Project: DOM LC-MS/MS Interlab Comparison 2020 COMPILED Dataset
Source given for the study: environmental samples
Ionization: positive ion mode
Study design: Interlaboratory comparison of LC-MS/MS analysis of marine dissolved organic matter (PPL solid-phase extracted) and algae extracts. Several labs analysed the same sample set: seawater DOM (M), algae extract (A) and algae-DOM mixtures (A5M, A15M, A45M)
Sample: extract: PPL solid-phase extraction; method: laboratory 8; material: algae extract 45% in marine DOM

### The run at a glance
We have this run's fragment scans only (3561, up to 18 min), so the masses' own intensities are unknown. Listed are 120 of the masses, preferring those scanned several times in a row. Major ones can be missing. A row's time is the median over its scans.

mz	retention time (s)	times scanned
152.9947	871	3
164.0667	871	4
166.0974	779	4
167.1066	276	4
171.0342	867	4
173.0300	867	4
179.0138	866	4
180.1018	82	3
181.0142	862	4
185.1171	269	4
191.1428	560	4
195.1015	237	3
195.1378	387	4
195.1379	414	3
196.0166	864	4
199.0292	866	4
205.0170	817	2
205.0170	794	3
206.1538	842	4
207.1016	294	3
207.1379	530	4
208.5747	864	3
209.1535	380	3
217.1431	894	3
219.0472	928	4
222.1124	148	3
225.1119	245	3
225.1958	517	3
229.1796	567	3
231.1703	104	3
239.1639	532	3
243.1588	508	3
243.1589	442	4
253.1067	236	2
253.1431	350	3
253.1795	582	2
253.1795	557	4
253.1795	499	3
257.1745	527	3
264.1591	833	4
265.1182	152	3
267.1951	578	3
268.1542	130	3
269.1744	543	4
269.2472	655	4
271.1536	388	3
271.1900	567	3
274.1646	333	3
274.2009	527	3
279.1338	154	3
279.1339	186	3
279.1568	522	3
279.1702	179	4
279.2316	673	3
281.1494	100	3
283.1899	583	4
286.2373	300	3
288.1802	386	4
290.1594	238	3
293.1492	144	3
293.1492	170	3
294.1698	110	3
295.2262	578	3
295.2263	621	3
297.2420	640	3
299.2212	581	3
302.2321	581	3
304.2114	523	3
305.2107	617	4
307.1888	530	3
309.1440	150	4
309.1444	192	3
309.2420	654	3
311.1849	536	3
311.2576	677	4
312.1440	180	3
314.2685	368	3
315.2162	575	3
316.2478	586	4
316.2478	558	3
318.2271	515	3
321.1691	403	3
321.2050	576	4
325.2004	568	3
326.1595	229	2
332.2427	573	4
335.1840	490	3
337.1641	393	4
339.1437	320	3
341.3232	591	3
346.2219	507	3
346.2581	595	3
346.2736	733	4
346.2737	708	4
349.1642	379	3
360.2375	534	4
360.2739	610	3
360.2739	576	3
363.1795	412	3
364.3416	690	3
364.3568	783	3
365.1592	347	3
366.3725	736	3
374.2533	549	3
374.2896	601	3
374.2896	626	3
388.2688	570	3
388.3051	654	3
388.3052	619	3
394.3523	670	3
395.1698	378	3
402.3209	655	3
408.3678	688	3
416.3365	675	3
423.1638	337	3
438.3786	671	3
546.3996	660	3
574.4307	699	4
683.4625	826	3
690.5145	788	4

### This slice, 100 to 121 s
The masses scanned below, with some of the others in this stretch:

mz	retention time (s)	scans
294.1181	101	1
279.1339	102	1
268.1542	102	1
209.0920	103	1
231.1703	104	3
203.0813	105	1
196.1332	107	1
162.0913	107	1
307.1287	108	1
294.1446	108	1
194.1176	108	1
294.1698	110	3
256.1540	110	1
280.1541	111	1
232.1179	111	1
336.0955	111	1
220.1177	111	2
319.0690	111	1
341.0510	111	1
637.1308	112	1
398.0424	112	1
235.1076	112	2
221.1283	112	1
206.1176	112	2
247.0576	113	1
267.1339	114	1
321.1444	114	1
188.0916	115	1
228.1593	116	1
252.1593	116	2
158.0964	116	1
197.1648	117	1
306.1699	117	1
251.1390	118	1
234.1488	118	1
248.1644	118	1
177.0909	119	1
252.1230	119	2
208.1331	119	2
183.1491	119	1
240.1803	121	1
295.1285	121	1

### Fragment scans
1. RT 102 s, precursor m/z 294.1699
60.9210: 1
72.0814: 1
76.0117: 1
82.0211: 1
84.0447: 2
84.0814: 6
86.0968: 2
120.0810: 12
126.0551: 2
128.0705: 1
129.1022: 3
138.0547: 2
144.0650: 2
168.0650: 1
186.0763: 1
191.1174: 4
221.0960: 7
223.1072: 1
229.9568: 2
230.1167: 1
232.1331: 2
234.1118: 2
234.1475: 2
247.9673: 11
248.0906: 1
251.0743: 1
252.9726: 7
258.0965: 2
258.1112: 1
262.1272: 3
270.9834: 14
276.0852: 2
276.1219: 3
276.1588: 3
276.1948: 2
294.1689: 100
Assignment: Ion formula probably C16H24NO4+. This scan alone may not settle the call.

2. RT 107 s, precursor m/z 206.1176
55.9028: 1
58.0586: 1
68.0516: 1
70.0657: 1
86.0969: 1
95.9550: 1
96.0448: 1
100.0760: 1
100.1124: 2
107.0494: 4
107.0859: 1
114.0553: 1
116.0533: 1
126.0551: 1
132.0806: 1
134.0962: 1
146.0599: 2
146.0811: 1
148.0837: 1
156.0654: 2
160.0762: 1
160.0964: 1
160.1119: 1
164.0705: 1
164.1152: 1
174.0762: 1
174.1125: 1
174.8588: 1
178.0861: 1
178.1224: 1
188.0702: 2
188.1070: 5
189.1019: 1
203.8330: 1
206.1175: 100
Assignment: Ion formula probably C12H16NO2+.
Peak formulas, by exact mass: 206.1175 = precursor; 188.1070 = C12H14NO+; 178.1224 = C11H16NO+; 178.0861 = C10H12NO2+; 164.0705 = C9H10NO2+; 160.1119 = C11H14N+; 160.0762 = C10H10NO+; 146.0599 = C9H8NO+; 134.0962 = C9H12N+; 132.0806 = C9H10N+; 126.0551 = C6H8NO2+; 114.0553 = C5H8NO2+; 107.0859 = C8H11+; 107.0494 = C7H7O+; 100.0760 = C5H10NO+; 96.0448 = C5H6NO+; 86.0969 = C5H12N+; 70.0657 = C4H8N+

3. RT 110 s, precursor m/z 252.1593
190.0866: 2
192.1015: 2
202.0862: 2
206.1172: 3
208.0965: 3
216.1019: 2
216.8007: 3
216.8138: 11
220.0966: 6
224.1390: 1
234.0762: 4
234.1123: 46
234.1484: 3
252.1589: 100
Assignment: Ion formula probably C14H22NO3+.

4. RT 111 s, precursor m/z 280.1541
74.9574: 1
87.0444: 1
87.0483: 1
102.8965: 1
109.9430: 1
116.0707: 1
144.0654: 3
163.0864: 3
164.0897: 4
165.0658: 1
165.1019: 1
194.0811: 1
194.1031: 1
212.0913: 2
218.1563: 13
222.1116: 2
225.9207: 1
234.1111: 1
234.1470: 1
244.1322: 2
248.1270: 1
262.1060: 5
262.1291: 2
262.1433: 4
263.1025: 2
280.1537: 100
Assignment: Ion formula probably C15H22NO4+.

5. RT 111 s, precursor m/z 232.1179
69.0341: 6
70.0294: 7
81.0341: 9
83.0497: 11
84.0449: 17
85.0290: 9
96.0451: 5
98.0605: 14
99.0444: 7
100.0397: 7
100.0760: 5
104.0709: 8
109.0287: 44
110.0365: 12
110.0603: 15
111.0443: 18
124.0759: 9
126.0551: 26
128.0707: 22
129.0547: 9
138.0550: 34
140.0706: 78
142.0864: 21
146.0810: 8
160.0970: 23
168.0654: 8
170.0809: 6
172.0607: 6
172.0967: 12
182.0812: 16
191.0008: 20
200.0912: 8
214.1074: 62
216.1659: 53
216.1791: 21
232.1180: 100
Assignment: Ion formula probably C10H18NO5+.
Peak formulas, by exact mass: 232.1180 = precursor; 214.1074 = C10H16NO4+; 200.0912 = C9H14NO4+; 182.0812 = C9H12NO3+; 172.0967 = C8H14NO3+; 172.0607 = C7H10NO4+; 170.0809 = C8H12NO3+; 168.0654 = C8H10NO3+; 160.0970 = C7H14NO3+; 146.0810 = C6H12NO3+; 142.0864 = C7H12NO2+; 140.0706 = C7H10NO2+; 138.0550 = C7H8NO2+; 129.0547 = C6H9O3+; 128.0707 = C6H10NO2+; 126.0551 = C6H8NO2+; 124.0759 = C7H10NO+; 111.0443 = C6H7O2+; 110.0603 = C6H8NO+; 110.0365 = C6H6O2+•; 109.0287 = C6H5O2+; 104.0709 = C4H10NO2+; 100.0760 = C5H10NO+; 100.0397 = C4H6NO2+; 99.0444 = C5H7O2+; 98.0605 = C5H8NO+; 96.0451 = C5H6NO+; 85.0290 = C4H5O2+; 84.0449 = C4H6NO+; 83.0497 = C5H7O+; 81.0341 = C5H5O+; 70.0294 = C3H4NO+; 69.0341 = C4H5O+

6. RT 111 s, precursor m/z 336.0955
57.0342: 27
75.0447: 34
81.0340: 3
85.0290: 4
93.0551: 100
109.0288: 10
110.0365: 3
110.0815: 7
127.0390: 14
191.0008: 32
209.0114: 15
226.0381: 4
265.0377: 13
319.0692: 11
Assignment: Tentatively O=S(=O)(O)CC1OC(OCC(O)CO)C(O)C(O)C1O or a related isomer (C9H18O10S, [M+NH4]+). Likely class: Glycerolipids.
Candidates for C9H18O10S [M+NH4]+, with the chance of each: O=S(=O)(O)CC1OC(OCC(O)CO)C(O)C(O)C1O, p=40%; O=S(=O)(O)CC1OC(OC(CO)CO)C(O)C(O)C1O, p=9%; other, p=51%
Peak formulas, by exact mass: 319.0692 = C9H19O10S+; 265.0377 = C9H13O7S+; 209.0114 = C6H9O6S+; 191.0008 = C6H7O5S+; 127.0390 = C6H7O3+; 109.0288 = C6H5O2+; 93.0551 = C3H9O3+; 75.0447 = C3H7O2+; 57.0342 = C3H5O+

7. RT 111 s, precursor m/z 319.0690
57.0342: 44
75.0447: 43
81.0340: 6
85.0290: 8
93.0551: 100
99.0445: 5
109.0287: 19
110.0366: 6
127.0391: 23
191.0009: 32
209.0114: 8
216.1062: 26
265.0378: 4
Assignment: Elutes with scan 6, and the two masses fit one molecule, C9H18O10S, as [M+NH4]+ there and [M+H]+ here. Tentatively O=S(=O)(O)CC1OC(OCC(O)CO)C(O)C(O)C1O or a related isomer (C9H18O10S, [M+H]+). Likely class: Glycerolipids.
Candidates for C9H18O10S [M+H]+, with the chance of each: O=S(=O)(O)CC1OC(OCC(O)CO)C(O)C(O)C1O, p=30%; O=S(=O)(O)CC1OC(OC(CO)CO)C(O)C(O)C1O, p=12%; other, p=58%
Peak formulas, by exact mass: 265.0378 = C9H13O7S+; 209.0114 = C6H9O6S+; 191.0009 = C6H7O5S+; 127.0391 = C6H7O3+; 109.0287 = C6H5O2+; 99.0445 = C5H7O2+; 93.0551 = C3H9O3+; 85.0290 = C4H5O2+; 81.0340 = C5H5O+; 75.0447 = C3H7O2+; 57.0342 = C3H5O+

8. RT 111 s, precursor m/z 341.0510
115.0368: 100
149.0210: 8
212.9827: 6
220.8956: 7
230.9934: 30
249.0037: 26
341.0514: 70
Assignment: Elutes with scan 6, and the two masses fit one molecule, C9H18O10S, as [M+NH4]+ there and [M+Na]+ here. Tentatively O=S(=O)(O)CC1OC(OCC(O)CO)C(O)C(O)C1O or a related isomer (C9H18O10S, [M+Na]+). Likely class: Glycerolipids.
Candidates for C9H18O10S [M+Na]+, with the chance of each: O=S(=O)(O)CC1OC(OCC(O)CO)C(O)C(O)C1O, p=41%; O=S(=O)(O)CC1OC(OC(CO)CO)C(O)C(O)C1O, p=13%; other, p=46%
Peak formulas, by exact mass: 341.0514 = precursor; 249.0037 = C6H10NaO7S+; 115.0368 = C3H8NaO3+

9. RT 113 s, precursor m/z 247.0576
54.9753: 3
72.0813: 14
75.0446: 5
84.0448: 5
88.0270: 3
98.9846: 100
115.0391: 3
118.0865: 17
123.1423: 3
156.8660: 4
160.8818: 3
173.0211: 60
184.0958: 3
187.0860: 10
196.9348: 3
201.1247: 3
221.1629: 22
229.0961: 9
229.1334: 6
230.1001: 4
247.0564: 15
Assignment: Tentatively glycero-3-phospho-(1'-glycerol), O=P(O)(OCC(O)CO)OCC(O)CO or a related isomer (C6H15O8P, [M+H]+).
Candidates for C6H15O8P [M+H]+, with the chance of each: glycero-3-phospho-(1'-glycerol), O=P(O)(OCC(O)CO)OCC(O)CO, p=31%; bis(1,3-dihydroxypropan-2-yl) hydrogen phosphate, O=P(O)(OC(CO)CO)OC(CO)CO, p=8%; O=P(O)(OCC(O)CO)OC(CO)CO, p=5%; other, p=56%
Peak formulas, by exact mass: 247.0564 = precursor; 173.0211 = C3H10O6P+; 98.9846 = H4O4P+; 75.0446 = C3H7O2+

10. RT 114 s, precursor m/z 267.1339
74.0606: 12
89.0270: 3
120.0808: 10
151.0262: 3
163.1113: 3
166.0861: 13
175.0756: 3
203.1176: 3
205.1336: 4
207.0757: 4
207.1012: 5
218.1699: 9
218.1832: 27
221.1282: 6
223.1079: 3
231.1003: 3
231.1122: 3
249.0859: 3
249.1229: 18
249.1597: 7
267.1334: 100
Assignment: Ion formula C13H19N2O4+; adduct and structure open. Likely class: Carboxylic acids and derivatives.
Peak formulas, by exact mass: 267.1334 = precursor; 249.1229 = C13H17N2O3+; 231.1122 = C13H15N2O2+; 223.1079 = C11H15N2O3+; 221.1282 = C12H17N2O2+; 207.1012 = C12H15O3+; 205.1336 = C12H17N2O+; 203.1176 = C12H15N2O+; 175.0756 = C11H11O2+; 166.0861 = C9H12NO2+; 163.1113 = C11H15O+; 120.0808 = C8H10N+; 74.0606 = C3H8NO+

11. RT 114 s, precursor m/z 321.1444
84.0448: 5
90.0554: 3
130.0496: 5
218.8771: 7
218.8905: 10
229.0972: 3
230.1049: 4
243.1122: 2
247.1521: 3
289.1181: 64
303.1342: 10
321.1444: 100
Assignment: Ion formula probably C16H21N2O5+.
Peak formulas, by exact mass: 321.1444 = precursor; 303.1342 = C16H19N2O4+; 289.1181 = C15H17N2O4+; 229.0972 = C13H13N2O2+; 130.0496 = C5H8NO3+; 90.0554 = C3H8NO2+; 84.0448 = C4H6NO+

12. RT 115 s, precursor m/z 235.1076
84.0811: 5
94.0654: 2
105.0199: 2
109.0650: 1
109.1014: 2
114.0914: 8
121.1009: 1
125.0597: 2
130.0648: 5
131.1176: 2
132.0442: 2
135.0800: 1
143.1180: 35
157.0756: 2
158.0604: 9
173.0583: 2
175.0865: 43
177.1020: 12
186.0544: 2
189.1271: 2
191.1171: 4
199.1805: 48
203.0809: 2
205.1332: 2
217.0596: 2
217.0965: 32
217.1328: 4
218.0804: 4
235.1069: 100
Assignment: Ion formula C12H15N2O3+; adduct and structure open. May be an in-source fragment.
Peak formulas, by exact mass: 235.1069 = precursor; 217.0965 = C12H13N2O2+; 186.0544 = C11H8NO2+; 177.1020 = C10H13N2O+; 175.0865 = C10H11N2O+; 158.0604 = C10H8NO+; 157.0756 = C10H9N2+; 132.0442 = C8H6NO+; 130.0648 = C9H8N+; 125.0597 = C7H9O2+; 114.0914 = C6H12NO+; 109.1014 = C8H13+; 84.0811 = C5H10N+

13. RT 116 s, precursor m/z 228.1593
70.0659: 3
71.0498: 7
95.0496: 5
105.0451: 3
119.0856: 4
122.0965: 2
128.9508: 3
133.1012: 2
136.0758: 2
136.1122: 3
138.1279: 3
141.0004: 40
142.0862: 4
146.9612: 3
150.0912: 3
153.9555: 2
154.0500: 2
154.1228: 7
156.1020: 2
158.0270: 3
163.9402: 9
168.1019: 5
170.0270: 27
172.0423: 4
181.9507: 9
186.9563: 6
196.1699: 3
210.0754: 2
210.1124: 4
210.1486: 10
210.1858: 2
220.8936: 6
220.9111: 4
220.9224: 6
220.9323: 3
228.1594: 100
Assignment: Ion C12H22NO3+, likely [M+H]+ of C12H21NO3; structure open.

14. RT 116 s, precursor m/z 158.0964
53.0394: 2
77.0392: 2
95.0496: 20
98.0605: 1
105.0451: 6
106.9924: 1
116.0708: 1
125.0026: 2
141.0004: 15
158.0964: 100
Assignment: No confident formula. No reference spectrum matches.

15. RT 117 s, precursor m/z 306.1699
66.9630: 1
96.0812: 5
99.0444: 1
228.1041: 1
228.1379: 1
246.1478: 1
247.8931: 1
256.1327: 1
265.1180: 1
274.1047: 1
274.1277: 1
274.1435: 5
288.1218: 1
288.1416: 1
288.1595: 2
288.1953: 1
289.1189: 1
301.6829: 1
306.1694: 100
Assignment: Ion C17H24NO4+, likely [M+H]+ of C17H23NO4; structure open. This scan alone may not settle the call.
Peak formulas, by exact mass: 306.1694 = precursor; 288.1595 = C17H22NO3+; 274.1435 = C16H20NO3+; 256.1327 = C16H18NO2+; 228.1379 = C15H18NO+; 99.0444 = C5H7O2+; 96.0812 = C6H10N+

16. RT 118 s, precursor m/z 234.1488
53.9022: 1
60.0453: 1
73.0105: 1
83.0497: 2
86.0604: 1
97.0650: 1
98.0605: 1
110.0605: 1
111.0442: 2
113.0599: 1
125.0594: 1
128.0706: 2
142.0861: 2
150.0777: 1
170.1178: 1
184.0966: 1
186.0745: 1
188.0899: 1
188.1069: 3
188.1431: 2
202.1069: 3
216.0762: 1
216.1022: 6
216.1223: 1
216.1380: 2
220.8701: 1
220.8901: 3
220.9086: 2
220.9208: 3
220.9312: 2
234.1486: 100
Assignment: Ion formula probably C14H20NO2+. This scan alone may not settle the call.

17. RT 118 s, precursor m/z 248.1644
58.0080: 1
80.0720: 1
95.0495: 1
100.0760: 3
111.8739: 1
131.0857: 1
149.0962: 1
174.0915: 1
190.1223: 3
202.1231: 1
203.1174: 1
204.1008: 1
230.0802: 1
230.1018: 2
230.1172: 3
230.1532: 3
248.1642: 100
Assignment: Ion C15H22NO2+, likely [M+H]+ of C15H21NO2; structure open.

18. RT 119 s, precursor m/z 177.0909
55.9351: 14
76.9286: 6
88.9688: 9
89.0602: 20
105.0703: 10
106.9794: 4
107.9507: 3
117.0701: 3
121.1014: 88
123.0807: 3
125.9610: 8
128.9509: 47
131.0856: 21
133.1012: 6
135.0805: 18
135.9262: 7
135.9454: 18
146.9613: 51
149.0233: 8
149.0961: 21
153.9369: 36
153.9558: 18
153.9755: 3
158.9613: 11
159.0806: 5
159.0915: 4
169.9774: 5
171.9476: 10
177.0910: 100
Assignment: Ion formula probably C11H13O2+.

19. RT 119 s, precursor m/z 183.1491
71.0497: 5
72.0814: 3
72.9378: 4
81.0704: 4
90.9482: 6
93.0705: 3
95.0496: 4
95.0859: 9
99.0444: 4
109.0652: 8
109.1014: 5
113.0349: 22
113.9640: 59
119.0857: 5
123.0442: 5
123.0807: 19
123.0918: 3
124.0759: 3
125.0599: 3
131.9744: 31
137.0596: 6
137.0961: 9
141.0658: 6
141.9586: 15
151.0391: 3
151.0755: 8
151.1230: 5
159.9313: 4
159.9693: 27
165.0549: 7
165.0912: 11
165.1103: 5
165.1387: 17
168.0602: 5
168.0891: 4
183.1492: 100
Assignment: Ion formula probably C10H19N2O+. This ion alone may not settle the call.

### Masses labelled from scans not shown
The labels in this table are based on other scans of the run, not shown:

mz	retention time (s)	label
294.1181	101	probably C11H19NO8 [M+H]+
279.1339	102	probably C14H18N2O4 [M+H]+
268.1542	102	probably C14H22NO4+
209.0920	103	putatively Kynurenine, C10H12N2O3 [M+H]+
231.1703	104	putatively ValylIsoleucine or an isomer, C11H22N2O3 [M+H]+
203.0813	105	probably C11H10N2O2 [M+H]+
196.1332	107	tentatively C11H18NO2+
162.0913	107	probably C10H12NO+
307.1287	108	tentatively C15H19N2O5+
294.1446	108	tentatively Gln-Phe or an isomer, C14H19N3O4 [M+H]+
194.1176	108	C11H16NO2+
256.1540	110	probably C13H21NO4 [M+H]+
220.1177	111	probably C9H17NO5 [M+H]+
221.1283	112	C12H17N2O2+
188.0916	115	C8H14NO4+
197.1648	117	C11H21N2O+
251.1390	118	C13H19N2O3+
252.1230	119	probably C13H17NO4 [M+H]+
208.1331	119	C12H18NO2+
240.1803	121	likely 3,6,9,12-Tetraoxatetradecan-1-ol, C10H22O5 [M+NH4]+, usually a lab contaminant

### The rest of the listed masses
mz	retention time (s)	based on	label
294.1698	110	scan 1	tentatively C16H24NO4+
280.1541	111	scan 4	tentatively C15H22NO4+
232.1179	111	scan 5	tentatively C10H18NO5+
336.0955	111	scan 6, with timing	probably [M+NH4]+ of the molecule that gives 319.0690 (tentatively O=S(=O)(O)CC1OC(OCC(O)CO)C(O)C(O)C1O or an isomer)
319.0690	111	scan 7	tentatively O=S(=O)(O)CC1OC(OCC(O)CO)C(O)C(O)C1O or an isomer, C9H18O10S [M+H]+
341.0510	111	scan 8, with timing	probably [M+Na]+ of the molecule that gives 319.0690 (tentatively O=S(=O)(O)CC1OC(OCC(O)CO)C(O)C(O)C1O or an isomer)
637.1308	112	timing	probably [2M+H]+ of the molecule that gives 319.0690 (tentatively O=S(=O)(O)CC1OC(OCC(O)CO)C(O)C(O)C1O or an isomer)
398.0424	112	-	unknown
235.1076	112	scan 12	C12H15N2O3+
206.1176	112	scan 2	tentatively C12H16NO2+
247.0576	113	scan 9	tentatively glycero-3-phospho-(1'-glycerol) or an isomer, C6H15O8P [M+H]+
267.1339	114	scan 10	C13H19N2O4+
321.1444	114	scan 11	tentatively C16H21N2O5+
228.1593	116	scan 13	probably C12H21NO3 [M+H]+
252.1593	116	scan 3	tentatively C14H22NO3+
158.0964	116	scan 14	unknown
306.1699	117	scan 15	probably C17H23NO4 [M+H]+
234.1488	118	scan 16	tentatively C14H20NO2+
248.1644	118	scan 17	probably C15H21NO2 [M+H]+
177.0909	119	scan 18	tentatively C11H13O2+
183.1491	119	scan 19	tentatively C10H19N2O+
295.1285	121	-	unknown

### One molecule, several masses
- At 111 s, 4 masses probably come from one molecule, tentatively O=S(=O)(O)CC1OC(OCC(O)CO)C(O)C(O)C1O or an isomer (C9H18O10S): 319.0690 [M+H]+, 341.0510 [M+Na]+, 336.0955 [M+NH4]+ and 637.1308 [2M+H]+.